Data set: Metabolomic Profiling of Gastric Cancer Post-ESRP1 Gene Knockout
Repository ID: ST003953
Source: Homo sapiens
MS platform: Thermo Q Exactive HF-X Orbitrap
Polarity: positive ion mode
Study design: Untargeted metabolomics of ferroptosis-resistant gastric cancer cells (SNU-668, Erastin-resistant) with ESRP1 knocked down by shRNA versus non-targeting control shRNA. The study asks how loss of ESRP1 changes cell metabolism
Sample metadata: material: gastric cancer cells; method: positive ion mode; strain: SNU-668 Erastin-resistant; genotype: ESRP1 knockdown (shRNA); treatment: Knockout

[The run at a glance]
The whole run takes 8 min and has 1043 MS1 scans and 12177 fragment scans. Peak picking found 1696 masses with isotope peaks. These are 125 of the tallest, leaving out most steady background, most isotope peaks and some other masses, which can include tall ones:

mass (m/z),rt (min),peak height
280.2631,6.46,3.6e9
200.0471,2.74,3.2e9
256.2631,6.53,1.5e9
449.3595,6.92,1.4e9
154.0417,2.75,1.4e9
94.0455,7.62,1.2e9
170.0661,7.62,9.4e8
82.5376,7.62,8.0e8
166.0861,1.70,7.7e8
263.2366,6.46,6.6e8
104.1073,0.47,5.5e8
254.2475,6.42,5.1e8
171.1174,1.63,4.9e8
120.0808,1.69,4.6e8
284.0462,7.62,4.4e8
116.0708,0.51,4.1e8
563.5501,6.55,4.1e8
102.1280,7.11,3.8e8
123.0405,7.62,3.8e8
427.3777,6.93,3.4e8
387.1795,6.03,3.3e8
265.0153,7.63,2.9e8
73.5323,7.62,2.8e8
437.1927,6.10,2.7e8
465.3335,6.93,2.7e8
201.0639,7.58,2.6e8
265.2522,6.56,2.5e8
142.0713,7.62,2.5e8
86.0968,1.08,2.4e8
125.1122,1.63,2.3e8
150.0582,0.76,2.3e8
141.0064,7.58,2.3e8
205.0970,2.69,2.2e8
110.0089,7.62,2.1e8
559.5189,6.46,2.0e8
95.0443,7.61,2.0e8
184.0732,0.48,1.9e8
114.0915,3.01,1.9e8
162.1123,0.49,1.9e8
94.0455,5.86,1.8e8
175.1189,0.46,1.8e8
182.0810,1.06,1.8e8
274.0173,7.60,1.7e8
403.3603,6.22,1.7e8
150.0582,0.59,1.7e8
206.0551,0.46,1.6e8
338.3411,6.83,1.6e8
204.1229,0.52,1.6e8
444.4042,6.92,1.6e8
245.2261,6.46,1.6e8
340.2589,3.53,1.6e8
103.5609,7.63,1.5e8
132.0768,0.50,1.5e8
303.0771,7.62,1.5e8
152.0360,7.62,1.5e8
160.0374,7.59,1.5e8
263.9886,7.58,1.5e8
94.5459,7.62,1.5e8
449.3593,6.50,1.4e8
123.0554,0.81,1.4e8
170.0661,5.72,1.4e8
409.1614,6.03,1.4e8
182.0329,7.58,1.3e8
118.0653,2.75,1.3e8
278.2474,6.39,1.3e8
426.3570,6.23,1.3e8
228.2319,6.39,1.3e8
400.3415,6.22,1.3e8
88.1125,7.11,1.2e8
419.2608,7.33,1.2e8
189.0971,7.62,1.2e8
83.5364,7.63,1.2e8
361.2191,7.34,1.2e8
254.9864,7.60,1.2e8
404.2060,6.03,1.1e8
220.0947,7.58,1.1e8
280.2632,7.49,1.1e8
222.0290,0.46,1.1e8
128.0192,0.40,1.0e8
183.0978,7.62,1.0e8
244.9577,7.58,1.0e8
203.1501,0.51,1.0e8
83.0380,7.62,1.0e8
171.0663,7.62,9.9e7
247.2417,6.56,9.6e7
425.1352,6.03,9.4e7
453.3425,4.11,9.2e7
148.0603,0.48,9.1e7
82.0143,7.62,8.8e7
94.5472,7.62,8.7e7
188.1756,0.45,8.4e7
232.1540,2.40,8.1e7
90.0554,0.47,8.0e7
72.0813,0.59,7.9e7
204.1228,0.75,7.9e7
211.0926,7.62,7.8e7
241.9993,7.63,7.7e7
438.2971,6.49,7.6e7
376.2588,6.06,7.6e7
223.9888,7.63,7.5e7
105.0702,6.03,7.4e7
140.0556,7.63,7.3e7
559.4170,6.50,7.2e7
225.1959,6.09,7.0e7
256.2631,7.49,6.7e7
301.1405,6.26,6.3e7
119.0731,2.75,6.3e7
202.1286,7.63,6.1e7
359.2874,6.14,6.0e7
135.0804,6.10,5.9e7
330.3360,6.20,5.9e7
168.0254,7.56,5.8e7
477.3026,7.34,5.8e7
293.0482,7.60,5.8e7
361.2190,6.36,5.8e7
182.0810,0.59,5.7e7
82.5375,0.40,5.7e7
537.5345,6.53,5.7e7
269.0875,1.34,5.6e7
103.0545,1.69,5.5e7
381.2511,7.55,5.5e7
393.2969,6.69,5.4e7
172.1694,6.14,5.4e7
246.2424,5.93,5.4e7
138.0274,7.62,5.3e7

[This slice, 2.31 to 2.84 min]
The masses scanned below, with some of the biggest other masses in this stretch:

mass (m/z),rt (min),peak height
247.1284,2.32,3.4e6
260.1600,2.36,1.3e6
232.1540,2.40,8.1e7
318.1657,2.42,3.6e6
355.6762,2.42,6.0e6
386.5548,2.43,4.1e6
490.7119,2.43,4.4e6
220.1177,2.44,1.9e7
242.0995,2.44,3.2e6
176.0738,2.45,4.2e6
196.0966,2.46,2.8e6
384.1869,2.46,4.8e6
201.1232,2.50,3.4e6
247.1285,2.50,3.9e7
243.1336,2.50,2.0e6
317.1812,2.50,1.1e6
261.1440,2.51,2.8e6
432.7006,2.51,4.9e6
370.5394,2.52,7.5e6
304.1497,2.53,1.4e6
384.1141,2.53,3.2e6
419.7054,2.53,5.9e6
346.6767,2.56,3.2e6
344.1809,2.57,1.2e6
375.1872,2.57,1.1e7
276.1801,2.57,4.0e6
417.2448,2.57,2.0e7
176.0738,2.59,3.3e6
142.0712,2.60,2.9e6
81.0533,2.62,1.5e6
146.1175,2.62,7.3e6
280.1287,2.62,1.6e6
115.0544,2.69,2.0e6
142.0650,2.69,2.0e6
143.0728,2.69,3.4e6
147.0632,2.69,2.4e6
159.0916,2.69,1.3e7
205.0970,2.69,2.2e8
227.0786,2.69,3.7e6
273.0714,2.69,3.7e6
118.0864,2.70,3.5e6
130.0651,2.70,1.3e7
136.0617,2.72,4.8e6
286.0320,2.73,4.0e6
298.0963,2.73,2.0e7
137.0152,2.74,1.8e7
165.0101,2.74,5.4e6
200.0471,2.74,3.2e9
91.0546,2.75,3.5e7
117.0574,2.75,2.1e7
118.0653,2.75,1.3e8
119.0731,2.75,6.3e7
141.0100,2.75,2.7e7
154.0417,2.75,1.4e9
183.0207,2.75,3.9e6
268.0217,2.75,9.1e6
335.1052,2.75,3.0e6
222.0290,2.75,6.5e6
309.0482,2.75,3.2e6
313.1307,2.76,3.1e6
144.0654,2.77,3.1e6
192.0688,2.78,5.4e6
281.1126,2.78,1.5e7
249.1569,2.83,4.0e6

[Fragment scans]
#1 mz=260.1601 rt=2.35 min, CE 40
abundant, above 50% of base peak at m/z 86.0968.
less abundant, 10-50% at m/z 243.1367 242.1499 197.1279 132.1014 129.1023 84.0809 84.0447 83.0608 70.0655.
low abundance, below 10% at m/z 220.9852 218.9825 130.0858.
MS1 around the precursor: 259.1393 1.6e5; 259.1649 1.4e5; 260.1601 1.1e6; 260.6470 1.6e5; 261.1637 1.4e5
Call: C11H22N3O4+; most likely C11H21N3O4 as [M+H]+. No structure assigned. Likely class: Carboxylic acids and derivatives.
Structure candidates for C11H21N3O4 [M+H]+, most likely first:
Gln-Ile, CCC(C)C(NC(=O)C(N)CCC(N)=O)C(=O)O: 15%
Gln-Leu, CC(C)CC(NC(=O)C(N)CCC(N)=O)C(=O)O: 4%
not listed: 81%
Assigned peaks:
70.0655 C4H8N+
83.0608 C4H7N2+
84.0447 C4H6NO+
84.0809 C5H10N+
86.0968 C5H12N+
129.1023 C6H13N2O+
130.0858 C6H12NO2+
132.1014 C6H14NO2+
197.1279 C10H17N2O2+
242.1499 C11H20N3O3+

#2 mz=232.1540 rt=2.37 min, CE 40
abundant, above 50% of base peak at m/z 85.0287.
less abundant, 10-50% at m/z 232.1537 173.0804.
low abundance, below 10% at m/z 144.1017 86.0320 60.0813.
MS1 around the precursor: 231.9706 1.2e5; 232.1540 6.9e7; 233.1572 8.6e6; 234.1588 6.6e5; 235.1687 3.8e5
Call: [M+H]+ of CAR 4:0, C11H21NO4; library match, given at the level the spectrum supports.
Assigned peaks:
60.0813 C3H10N+
85.0287 C4H5O2+
144.1017 C7H14NO2+
173.0804 C8H13O4+
232.1537 C11H22NO4+ precursor

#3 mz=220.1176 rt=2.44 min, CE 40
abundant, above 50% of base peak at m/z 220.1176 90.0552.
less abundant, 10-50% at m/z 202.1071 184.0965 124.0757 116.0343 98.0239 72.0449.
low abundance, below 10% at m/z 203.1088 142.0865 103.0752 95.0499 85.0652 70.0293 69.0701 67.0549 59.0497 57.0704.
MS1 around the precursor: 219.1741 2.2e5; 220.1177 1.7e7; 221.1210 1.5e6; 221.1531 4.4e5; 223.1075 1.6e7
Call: [M+H]+ of pantothenic acid (C9H17NO5); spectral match. C(CNC(=O)C(O)C(C)(C)CO)C(=O)O.
Assigned peaks:
57.0704 C4H9+
59.0497 C3H7O+
67.0549 C5H7+
69.0701 C5H9+
70.0293 C3H4NO+
72.0449 C3H6NO+
85.0652 C5H9O+
90.0552 C3H8NO2+
95.0499 C6H7O+
98.0239 C4H4NO2+
103.0752 C5H11O2+
116.0343 C4H6NO3+
124.0757 C7H10NO+
142.0865 C7H12NO2+
184.0965 C9H14NO3+
202.1071 C9H16NO4+
220.1176 C9H18NO5+ precursor

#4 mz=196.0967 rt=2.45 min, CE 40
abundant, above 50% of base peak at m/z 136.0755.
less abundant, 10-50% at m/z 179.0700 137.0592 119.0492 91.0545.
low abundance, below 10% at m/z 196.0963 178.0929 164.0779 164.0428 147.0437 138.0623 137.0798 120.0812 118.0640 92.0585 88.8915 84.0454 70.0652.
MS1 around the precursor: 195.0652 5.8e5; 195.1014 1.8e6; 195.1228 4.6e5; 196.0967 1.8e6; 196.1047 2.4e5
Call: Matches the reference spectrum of Tyrosine methyl ester. Formula C10H13NO3, ion [M+H]+, structure COC(=O)C(N)Cc1ccc(O)cc1.
Assigned peaks:
91.0545 C7H7+ benzyl/tropylium
119.0492 C8H7O+
136.0755 C8H10NO+ tyrosine immonium
137.0592 C8H9O2+
147.0437 C9H7O2+
179.0700 C10H11O3+
196.0963 C10H14NO3+ precursor

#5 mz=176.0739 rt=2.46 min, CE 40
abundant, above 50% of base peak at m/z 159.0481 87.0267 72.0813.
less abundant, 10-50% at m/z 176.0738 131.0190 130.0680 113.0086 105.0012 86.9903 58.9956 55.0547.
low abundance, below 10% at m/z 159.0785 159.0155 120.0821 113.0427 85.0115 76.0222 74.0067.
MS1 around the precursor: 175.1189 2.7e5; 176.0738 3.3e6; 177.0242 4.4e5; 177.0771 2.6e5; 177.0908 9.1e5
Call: C7H14NO2S+; most likely C7H13NO2S as [M+H]+. No structure assigned. Likely class: Carboxylic acids and derivatives.
Structure candidates for C7H13NO2S [M+H]+, most likely first:
2-propan-2-yl-1,3-thiazolidine-4-carboxylic acid, CC(C)C1NC(C(=O)O)CS1: 8%
2-propyl-1,3-thiazolidine-4-carboxylic acid, CCCC1NC(C(=O)O)CS1: 8%
not listed: 84%
Assigned peaks:
55.0547 C4H7+
58.9956 C2H3S+
72.0813 C4H10N+
74.0067 C2H4NS+
76.0222 C2H6NS+
85.0115 C4H5S+
86.9903 C3H3OS+
87.0267 C4H7S+
105.0012 C3H5O2S+
113.0427 C6H9S+
130.0680 C6H12NS+
159.0481 C7H11O2S+
176.0738 C7H14NO2S+ precursor

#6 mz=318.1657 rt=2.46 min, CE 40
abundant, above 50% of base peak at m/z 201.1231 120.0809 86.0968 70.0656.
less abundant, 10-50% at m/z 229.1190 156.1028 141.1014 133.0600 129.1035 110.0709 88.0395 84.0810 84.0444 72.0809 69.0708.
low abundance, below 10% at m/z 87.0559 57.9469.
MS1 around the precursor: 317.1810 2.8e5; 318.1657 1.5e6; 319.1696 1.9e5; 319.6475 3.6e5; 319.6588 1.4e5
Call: C13H24N3O6+; most likely C13H23N3O6 as [M+H]+. No structure assigned. Likely class: Polypeptides.
Structure candidates for C13H23N3O6 [M+H]+, most likely first:
Asp-Ile-Ala, CCC(C)C(NC(=O)C(N)CC(=O)O)C(=O)NC(C)C(=O)O: 7%
Leu-Asp-Ala, CC(C)CC(N)C(=O)NC(CC(=O)O)C(=O)NC(C)C(=O)O: 3%
not listed: 90%
Assigned peaks:
69.0708 C5H9+
70.0656 C4H8N+
72.0809 C4H10N+
84.0444 C4H6NO+
84.0810 C5H10N+
86.0968 C5H12N+
87.0559 C3H7N2O+
88.0395 C3H6NO2+
110.0709 C5H8N3+
120.0809 C8H10N+
133.0600 C4H9N2O3+
141.1014 C7H13N2O+
156.1028 C8H14NO2+
201.1231 C9H17N2O3+
229.1190 C10H17N2O4+

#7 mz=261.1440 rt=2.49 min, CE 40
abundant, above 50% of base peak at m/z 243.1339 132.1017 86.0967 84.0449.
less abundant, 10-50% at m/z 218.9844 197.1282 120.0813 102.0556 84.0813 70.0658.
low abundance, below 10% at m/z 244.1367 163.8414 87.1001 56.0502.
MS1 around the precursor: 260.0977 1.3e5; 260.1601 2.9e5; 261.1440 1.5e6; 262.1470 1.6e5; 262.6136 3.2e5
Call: C11H21N2O5+; most likely C11H20N2O5 as [M+H]+. No structure assigned. Likely class: Carboxylic acids and derivatives.
Structure candidates for C11H20N2O5 [M+H]+, most likely first:
glutamylisoleucine, CCC(C)C(NC(=O)C(N)CCC(=O)O)C(=O)O: 43%
Glu-Leu, CC(C)CC(NC(=O)C(N)CCC(=O)O)C(=O)O: 3%
gamma-Glu-Ile, CCC(C)C(NC(=O)CCC(N)C(=O)O)C(=O)O: 3%
not listed: 51%
Assigned peaks:
56.0502 C3H6N+
70.0658 C4H8N+
84.0449 C4H6NO+
84.0813 C5H10N+
86.0967 C5H12N+
102.0556 C4H8NO2+
120.0813 C8H10N+
132.1017 C6H14NO2+
197.1282 C10H17N2O2+
243.1339 C11H19N2O4+

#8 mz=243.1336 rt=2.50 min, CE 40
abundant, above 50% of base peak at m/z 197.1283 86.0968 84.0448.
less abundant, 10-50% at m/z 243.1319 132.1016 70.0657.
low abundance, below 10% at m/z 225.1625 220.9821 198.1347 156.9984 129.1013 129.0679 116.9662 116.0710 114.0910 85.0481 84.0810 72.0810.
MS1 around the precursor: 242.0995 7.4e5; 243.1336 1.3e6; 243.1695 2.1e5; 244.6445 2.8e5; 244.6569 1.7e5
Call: Comes out with scan 7, and the two masses fit one molecule, C11H20N2O5, as [M+H]+ there and [M+H-H2O]+ here. That would make the ion C11H19N2O4+.
Assigned peaks:
70.0657 C4H8N+
72.0810 C4H10N+
84.0448 C4H6NO+
84.0810 C5H10N+
86.0968 C5H12N+
114.0910 C6H12NO+
116.0710 C5H10NO2+
132.1016 C6H14NO2+
197.1283 C10H17N2O2+
243.1319 C11H19N2O4+ precursor

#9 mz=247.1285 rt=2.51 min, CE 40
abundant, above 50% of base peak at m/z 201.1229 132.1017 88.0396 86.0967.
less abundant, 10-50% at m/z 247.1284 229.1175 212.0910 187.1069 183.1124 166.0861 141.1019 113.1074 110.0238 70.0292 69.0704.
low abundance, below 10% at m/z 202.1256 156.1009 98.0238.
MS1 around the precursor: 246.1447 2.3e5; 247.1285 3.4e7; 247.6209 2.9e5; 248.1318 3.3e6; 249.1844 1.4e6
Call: [M+H]+ of aspartylleucine (C10H18N2O5); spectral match. CC(C)CC(NC(=O)C(N)CC(=O)O)C(=O)O No standard was run, so an isomer is possible.
Assigned peaks:
69.0704 C5H9+
70.0292 C3H4NO+
86.0967 C5H12N+
88.0396 C3H6NO2+
98.0238 C4H4NO2+
110.0238 C5H4NO2+
113.1074 C6H13N2+
132.1017 C6H14NO2+
141.1019 C7H13N2O+
166.0861 C9H12NO2+
183.1124 C9H15N2O2+
187.1069 C8H15N2O3+
201.1229 C9H17N2O3+
212.0910 C10H14NO4+
247.1284 C10H19N2O5+ precursor

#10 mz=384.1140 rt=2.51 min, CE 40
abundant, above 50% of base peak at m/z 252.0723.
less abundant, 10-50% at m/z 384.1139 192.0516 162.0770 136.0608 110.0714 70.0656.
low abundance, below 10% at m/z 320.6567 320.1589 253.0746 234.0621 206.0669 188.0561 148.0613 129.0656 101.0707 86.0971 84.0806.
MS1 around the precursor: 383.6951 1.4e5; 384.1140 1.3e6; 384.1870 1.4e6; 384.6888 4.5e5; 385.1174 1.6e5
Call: Tentative: S-N6-succinyladenosine (C14H17N5O8, [M+H]+), O=C(O)CC(Nc1ncnc2c1ncn2C1OC(CO)C(O)C1O)C(=O)O, or a close isomer.
Assigned peaks:
136.0608 C4H10NO4+
192.0516 C7H6N5O2+
234.0621 C9H8N5O3+
384.1139 C14H18N5O8+ precursor

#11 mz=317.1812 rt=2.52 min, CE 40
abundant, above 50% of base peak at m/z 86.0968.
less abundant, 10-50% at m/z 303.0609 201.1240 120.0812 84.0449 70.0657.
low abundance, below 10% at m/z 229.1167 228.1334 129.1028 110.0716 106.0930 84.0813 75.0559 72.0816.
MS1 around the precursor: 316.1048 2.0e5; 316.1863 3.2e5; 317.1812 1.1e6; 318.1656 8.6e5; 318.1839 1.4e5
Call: C13H25N4O5+; most likely C13H24N4O5 as [M+H]+. No structure assigned.
Assigned peaks:
70.0657 C4H8N+
72.0816 C4H10N+
75.0559 C2H7N2O+
84.0449 C4H6NO+
84.0813 C5H10N+
86.0968 C5H12N+
110.0716 C5H8N3+
120.0812 C8H10N+
129.1028 C6H13N2O+
201.1240 C9H17N2O3+

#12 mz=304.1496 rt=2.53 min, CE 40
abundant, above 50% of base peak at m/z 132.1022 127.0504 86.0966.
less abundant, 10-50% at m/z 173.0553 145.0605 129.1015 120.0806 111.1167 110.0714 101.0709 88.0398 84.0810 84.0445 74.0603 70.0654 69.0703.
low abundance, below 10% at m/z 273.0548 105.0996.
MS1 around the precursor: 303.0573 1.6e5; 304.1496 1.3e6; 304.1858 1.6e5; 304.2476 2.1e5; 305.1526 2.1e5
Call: C12H22N3O6+; most likely C12H21N3O6 as [M+H]+. No structure assigned.
Structure candidates for C12H21N3O6 [M+H]+, most likely first:
Gly-Asp-Leu, CC(C)CC(NC(=O)C(CC(=O)O)NC(=O)CN)C(=O)O: 11%
Gly-Asp-Ile, CCC(C)C(NC(=O)C(CC(=O)O)NC(=O)CN)C(=O)O: 11%
not listed: 78%
Assigned peaks:
69.0703 C5H9+
70.0654 C4H8N+
74.0603 C3H8NO+
84.0445 C4H6NO+
84.0810 C5H10N+
86.0966 C5H12N+
88.0398 C3H6NO2+
101.0709 C4H9N2O+
110.0714 C5H8N3+
111.1167 C8H15+
120.0806 C8H10N+
127.0504 C5H7N2O2+
129.1015 C6H13N2O+
132.1022 C6H14NO2+
145.0605 C5H9N2O3+
173.0553 C6H9N2O4+

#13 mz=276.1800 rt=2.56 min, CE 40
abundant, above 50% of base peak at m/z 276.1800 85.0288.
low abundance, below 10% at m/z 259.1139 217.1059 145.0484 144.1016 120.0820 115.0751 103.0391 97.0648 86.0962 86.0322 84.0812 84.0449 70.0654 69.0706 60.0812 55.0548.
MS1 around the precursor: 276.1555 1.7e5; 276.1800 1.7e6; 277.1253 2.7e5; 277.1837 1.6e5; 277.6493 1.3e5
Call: [M+H]+ of CAR 6:0;O, C13H25NO5 (rule-based lipid annotation).
Assigned peaks:
60.0812 C3H10N+
69.0706 C5H9+
70.0654 C4H8N+
85.0288 C4H5O2+
103.0391 C4H7O3+
276.1800 C13H26NO5+ precursor

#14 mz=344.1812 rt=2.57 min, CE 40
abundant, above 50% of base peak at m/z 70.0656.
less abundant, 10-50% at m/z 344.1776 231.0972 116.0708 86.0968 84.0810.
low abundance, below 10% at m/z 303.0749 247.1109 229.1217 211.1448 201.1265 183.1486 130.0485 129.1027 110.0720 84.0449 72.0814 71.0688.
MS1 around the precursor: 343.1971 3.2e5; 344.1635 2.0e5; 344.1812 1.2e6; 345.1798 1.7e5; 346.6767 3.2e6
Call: C15H26N3O6+; most likely C15H25N3O6 as [M+H]+. No structure assigned.
Structure candidates for C15H25N3O6 [M+H]+, most likely first:
Ile-Asp-Pro, CCC(C)C(N)C(=O)NC(CC(=O)O)C(=O)N1CCCC1C(=O)O: 49%
Leu-Asp-Pro, CC(C)CC(N)C(=O)NC(CC(=O)O)C(=O)N1CCCC1C(=O)O: 11%
not listed: 40%
Assigned peaks:
70.0656 C4H8N+
72.0814 C4H10N+
84.0810 C5H10N+
86.0968 C5H12N+
110.0720 C5H8N3+
116.0708 C5H10NO2+
129.1027 C6H13N2O+
211.1448 C11H19N2O2+
231.0972 C9H15N2O5+

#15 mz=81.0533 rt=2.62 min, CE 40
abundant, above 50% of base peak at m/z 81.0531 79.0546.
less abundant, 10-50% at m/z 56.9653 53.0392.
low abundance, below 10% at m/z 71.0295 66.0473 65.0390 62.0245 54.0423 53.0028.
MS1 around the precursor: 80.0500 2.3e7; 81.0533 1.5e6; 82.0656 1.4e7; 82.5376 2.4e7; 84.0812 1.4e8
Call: No formula scored well. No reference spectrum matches. The spectrum may be mixed.

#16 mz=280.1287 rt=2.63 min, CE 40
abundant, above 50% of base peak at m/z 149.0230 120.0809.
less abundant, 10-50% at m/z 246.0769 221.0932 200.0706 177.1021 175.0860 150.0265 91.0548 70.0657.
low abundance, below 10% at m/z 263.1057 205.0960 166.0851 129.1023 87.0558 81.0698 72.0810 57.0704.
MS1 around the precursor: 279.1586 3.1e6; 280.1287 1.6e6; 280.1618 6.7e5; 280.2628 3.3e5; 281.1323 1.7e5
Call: Likely asparaginyl-phenylalanine, NC(=O)CC(N)C(=O)NC(Cc1ccccc1)C(=O)O or a close isomer (C13H17N3O4, [M+H]+).
Assigned peaks:
57.0704 C4H9+
70.0657 C4H8N+
72.0810 C4H10N+
81.0698 C6H9+
87.0558 C3H7N2O+
91.0548 C7H7+
120.0809 C8H10N+
129.1023 C6H13N2O+
149.0230 C8H5O3+
175.0860 C10H11N2O+
177.1021 C10H13N2O+
200.0706 C12H10NO2+
221.0932 C11H13N2O3+

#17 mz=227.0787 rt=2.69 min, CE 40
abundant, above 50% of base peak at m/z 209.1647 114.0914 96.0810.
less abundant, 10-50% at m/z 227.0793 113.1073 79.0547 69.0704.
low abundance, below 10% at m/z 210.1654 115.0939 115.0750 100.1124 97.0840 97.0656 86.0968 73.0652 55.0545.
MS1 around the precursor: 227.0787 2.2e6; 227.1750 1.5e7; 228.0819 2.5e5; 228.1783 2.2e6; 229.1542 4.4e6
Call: Tentatively Tryptophan, NC(Cc1c[nH]c2ccccc12)C(=O)O (C11H12N2O2, [M+Na]+). Likely class: Indoles and derivatives. The spectrum may be mixed.
Structure candidates for C11H12N2O2 [M+Na]+, most likely first:
Tryptophan, NC(Cc1c[nH]c2ccccc12)C(=O)O: 69%
not listed: 31%
Assigned peaks:
69.0704 C5H9+
79.0547 C6H7+
96.0810 C6H10N+
97.0656 C6H9O+
227.0793 C11H12N2NaO2+ precursor

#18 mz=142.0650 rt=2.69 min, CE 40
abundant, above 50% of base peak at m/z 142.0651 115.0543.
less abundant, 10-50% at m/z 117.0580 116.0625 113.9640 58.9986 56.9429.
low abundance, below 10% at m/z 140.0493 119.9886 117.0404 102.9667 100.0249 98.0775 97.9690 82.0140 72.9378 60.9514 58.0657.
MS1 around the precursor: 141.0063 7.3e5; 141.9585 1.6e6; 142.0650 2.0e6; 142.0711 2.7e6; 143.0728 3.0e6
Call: Ion formula probably C10H8N+. The spectrum may be mixed.
Assigned peaks:
115.0543 C9H7+
116.0625 C9H8+•
142.0651 C10H8N+ precursor

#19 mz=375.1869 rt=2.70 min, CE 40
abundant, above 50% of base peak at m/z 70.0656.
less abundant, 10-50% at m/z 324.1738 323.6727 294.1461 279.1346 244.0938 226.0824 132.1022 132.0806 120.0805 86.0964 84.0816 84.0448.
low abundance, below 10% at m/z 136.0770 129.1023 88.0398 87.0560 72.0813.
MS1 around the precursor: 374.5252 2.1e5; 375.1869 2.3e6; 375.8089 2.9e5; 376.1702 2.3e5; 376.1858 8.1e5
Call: Ion formula probably C15H27N4O7+. The call may need more than this one scan.
Structure candidates for C15H26N4O7 [M+H]+, most likely first:
Leu-Asn-Glu, CC(C)CC(N)C(=O)NC(CC(N)=O)C(=O)NC(CCC(=O)O)C(=O)O: 19%
Ile-Asn-Glu, CCC(C)C(N)C(=O)NC(CC(N)=O)C(=O)NC(CCC(=O)O)C(=O)O: 4%
not listed: 77%
Assigned peaks:
70.0656 C4H8N+
72.0813 C4H10N+
84.0448 C4H6NO+
84.0816 C5H10N+
86.0964 C5H12N+
87.0560 C3H7N2O+
88.0398 C3H6NO2+
120.0805 C8H10N+
129.1023 C6H13N2O+
132.0806 C9H10N+
132.1022 C6H14NO2+
226.0824 C9H12N3O4+
244.0938 C9H14N3O5+
279.1346 C14H19N2O4+
294.1461 C14H20N3O4+

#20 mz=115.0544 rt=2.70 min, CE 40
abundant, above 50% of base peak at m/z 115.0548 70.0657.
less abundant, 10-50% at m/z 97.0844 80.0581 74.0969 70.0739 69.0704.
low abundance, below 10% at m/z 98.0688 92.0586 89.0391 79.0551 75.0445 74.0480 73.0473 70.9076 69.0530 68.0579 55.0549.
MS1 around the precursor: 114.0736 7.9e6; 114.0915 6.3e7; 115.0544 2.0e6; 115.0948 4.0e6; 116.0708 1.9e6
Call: No formula scored well. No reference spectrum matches. The spectrum may be mixed.

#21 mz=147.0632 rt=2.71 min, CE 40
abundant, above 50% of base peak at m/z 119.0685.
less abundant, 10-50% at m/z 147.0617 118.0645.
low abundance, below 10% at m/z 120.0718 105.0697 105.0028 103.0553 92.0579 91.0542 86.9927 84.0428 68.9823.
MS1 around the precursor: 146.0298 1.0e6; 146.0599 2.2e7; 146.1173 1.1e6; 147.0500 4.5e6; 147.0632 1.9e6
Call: Composition C9H8NO+; not identified further. What was isolated is the M+1 isotope of that ion. The spectrum may be mixed.

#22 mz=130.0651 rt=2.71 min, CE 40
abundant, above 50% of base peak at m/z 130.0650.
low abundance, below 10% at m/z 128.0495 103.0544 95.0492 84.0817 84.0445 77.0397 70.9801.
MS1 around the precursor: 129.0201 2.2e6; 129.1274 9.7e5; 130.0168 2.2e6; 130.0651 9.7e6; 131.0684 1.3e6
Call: Ion formula probably C9H8N+. May be an in-source fragment.

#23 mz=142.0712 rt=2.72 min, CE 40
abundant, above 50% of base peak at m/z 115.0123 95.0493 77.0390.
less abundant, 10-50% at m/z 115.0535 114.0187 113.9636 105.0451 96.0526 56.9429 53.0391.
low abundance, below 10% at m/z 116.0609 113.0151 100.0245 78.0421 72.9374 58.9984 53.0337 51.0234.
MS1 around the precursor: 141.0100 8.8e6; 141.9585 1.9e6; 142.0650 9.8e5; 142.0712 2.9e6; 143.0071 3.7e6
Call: Likely inorganic or metal-containing ion. A better scan would help confirm this. The spectrum may be mixed.

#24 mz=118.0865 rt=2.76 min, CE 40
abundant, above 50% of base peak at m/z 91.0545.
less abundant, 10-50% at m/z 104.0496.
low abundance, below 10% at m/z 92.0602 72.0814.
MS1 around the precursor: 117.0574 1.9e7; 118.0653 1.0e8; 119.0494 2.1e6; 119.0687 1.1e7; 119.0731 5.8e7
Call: Ion formula probably C5H12NO2+. The spectrum may be mixed.

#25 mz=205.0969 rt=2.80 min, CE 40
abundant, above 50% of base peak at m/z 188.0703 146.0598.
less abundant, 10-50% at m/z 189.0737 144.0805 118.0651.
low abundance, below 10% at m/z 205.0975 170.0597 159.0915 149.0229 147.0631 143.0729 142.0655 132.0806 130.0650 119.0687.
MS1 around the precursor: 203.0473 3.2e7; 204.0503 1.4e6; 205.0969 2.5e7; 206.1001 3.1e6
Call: Comes out with scan 17, and the two masses fit one molecule, C11H12N2O2, as [M+Na]+ there and [M+H]+ here. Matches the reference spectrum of Tryptophan. Formula C11H12N2O2, ion [M+H]+, structure NC(Cc1c[nH]c2ccccc12)C(=O)O. Could also be O=C(O)CNCc1c[nH]c2ccccc12. Compound class: Organoheterocyclic compounds / Indoles and derivatives.
Assigned peaks:
118.0651 C8H8N+
130.0650 C9H8N+
132.0806 C9H10N+
142.0655 C10H8N+
144.0805 C10H10N+
146.0598 C9H8NO+
159.0915 C10H11N2+
170.0597 C11H8NO+
188.0703 C11H10NO2+
205.0975 C11H13N2O2+ precursor

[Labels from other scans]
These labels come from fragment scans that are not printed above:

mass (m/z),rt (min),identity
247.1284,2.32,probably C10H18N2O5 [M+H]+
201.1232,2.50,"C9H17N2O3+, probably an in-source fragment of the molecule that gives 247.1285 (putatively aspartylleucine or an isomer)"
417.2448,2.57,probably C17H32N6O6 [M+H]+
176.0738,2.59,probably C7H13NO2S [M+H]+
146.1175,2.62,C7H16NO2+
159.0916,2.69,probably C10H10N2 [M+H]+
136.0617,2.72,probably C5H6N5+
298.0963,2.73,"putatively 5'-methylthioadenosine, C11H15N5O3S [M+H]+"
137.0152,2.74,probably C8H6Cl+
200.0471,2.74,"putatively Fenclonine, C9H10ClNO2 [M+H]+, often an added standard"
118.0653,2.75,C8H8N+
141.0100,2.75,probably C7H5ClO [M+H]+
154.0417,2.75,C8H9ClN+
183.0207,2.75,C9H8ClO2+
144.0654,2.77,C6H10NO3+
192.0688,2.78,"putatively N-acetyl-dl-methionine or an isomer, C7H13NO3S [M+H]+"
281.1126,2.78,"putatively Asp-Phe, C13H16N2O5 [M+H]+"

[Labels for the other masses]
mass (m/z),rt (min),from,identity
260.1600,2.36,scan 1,probably C11H21N3O4 [M+H]+
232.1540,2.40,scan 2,"putatively CAR 4:0, C11H21NO4 [M+H]+"
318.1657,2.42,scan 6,probably C13H23N3O6 [M+H]+
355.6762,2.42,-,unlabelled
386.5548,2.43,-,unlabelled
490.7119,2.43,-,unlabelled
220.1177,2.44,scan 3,"putatively pantothenic acid, C9H17NO5 [M+H]+"
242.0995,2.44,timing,probably [M+Na]+ of the molecule that gives 220.1177 (putatively pantothenic acid)
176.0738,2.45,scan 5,probably C7H13NO2S [M+H]+
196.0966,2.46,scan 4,"putatively Tyrosine methyl ester, C10H13NO3 [M+H]+"
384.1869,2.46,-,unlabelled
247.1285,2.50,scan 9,"putatively aspartylleucine or an isomer, C10H18N2O5 [M+H]+"
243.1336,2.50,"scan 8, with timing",probably [M+H-H2O]+ of the molecule that gives 261.1440 (C11H20N2O5)
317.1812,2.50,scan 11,probably C13H24N4O5 [M+H]+
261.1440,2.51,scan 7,probably C11H20N2O5 [M+H]+
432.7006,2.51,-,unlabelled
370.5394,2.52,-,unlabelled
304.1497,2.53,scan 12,probably C12H21N3O6 [M+H]+
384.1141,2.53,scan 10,"tentatively S-N6-succinyladenosine or an isomer, C14H17N5O8 [M+H]+"
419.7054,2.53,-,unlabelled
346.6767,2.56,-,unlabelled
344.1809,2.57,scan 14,probably C15H25N3O6 [M+H]+
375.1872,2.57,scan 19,tentatively C15H27N4O7+
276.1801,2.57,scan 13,"CAR 6:0;O, C13H25NO5 [M+H]+"
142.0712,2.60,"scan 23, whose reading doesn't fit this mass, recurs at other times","unlabelled (perhaps background, or a peak's tail)"
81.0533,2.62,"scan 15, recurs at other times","unlabelled (perhaps background, or a peak's tail)"
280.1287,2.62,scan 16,"likely asparaginyl-phenylalanine or an isomer, C13H17N3O4 [M+H]+"
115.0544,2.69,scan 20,unlabelled
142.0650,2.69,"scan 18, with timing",probably [M+H-NH3]+ of the molecule that gives 159.0916 (C10H10N2)
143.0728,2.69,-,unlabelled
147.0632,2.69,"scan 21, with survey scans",probably an isotope peak of 146.0599
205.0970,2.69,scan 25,"putatively Tryptophan or an isomer, C11H12N2O2 [M+H]+"
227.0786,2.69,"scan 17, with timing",probably [M+Na]+ of the molecule that gives 205.0970 (putatively Tryptophan or an isomer)
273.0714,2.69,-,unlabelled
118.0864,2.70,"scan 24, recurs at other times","tentatively C5H12NO2+ (the spectrum may be mixed) (perhaps background, or a peak's tail)"
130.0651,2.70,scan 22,tentatively C9H8N+
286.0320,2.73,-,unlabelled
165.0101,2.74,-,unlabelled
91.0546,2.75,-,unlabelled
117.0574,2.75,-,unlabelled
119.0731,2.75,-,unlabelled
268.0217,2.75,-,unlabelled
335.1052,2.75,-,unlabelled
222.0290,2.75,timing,"probably [M+Na]+ of the molecule that gives 200.0471 (putatively Fenclonine), often an added standard"
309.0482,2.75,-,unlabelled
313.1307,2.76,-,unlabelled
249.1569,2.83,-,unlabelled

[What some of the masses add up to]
- At 2.44 min, 2 masses probably come from one molecule, putatively pantothenic acid (C9H17NO5): 220.1177 [M+H]+ and 242.0995 [M+Na]+.
- At 2.50 min, 2 masses probably come from one molecule, putatively aspartylleucine or an isomer (C10H18N2O5): 247.1285 [M+H]+ and 201.1232 fragment.
- At 2.51 min, 2 masses probably come from one molecule, C11H20N2O5: 261.1440 [M+H]+ and 243.1336 [M+H-H2O]+.
- At 2.69 min, 2 masses probably come from one molecule, putatively Tryptophan or an isomer (C11H12N2O2): 205.0970 [M+H]+ and 227.0786 [M+Na]+.
- At 2.69 min, 2 masses probably come from one molecule, C10H10N2: 159.0916 [M+H]+ and 142.0650 [M+H-NH3]+.
- At 2.74 min, 2 masses probably come from one molecule, putatively Fenclonine (C9H10ClNO2), often an added standard: 200.0471 [M+H]+ and 222.0290 [M+Na]+.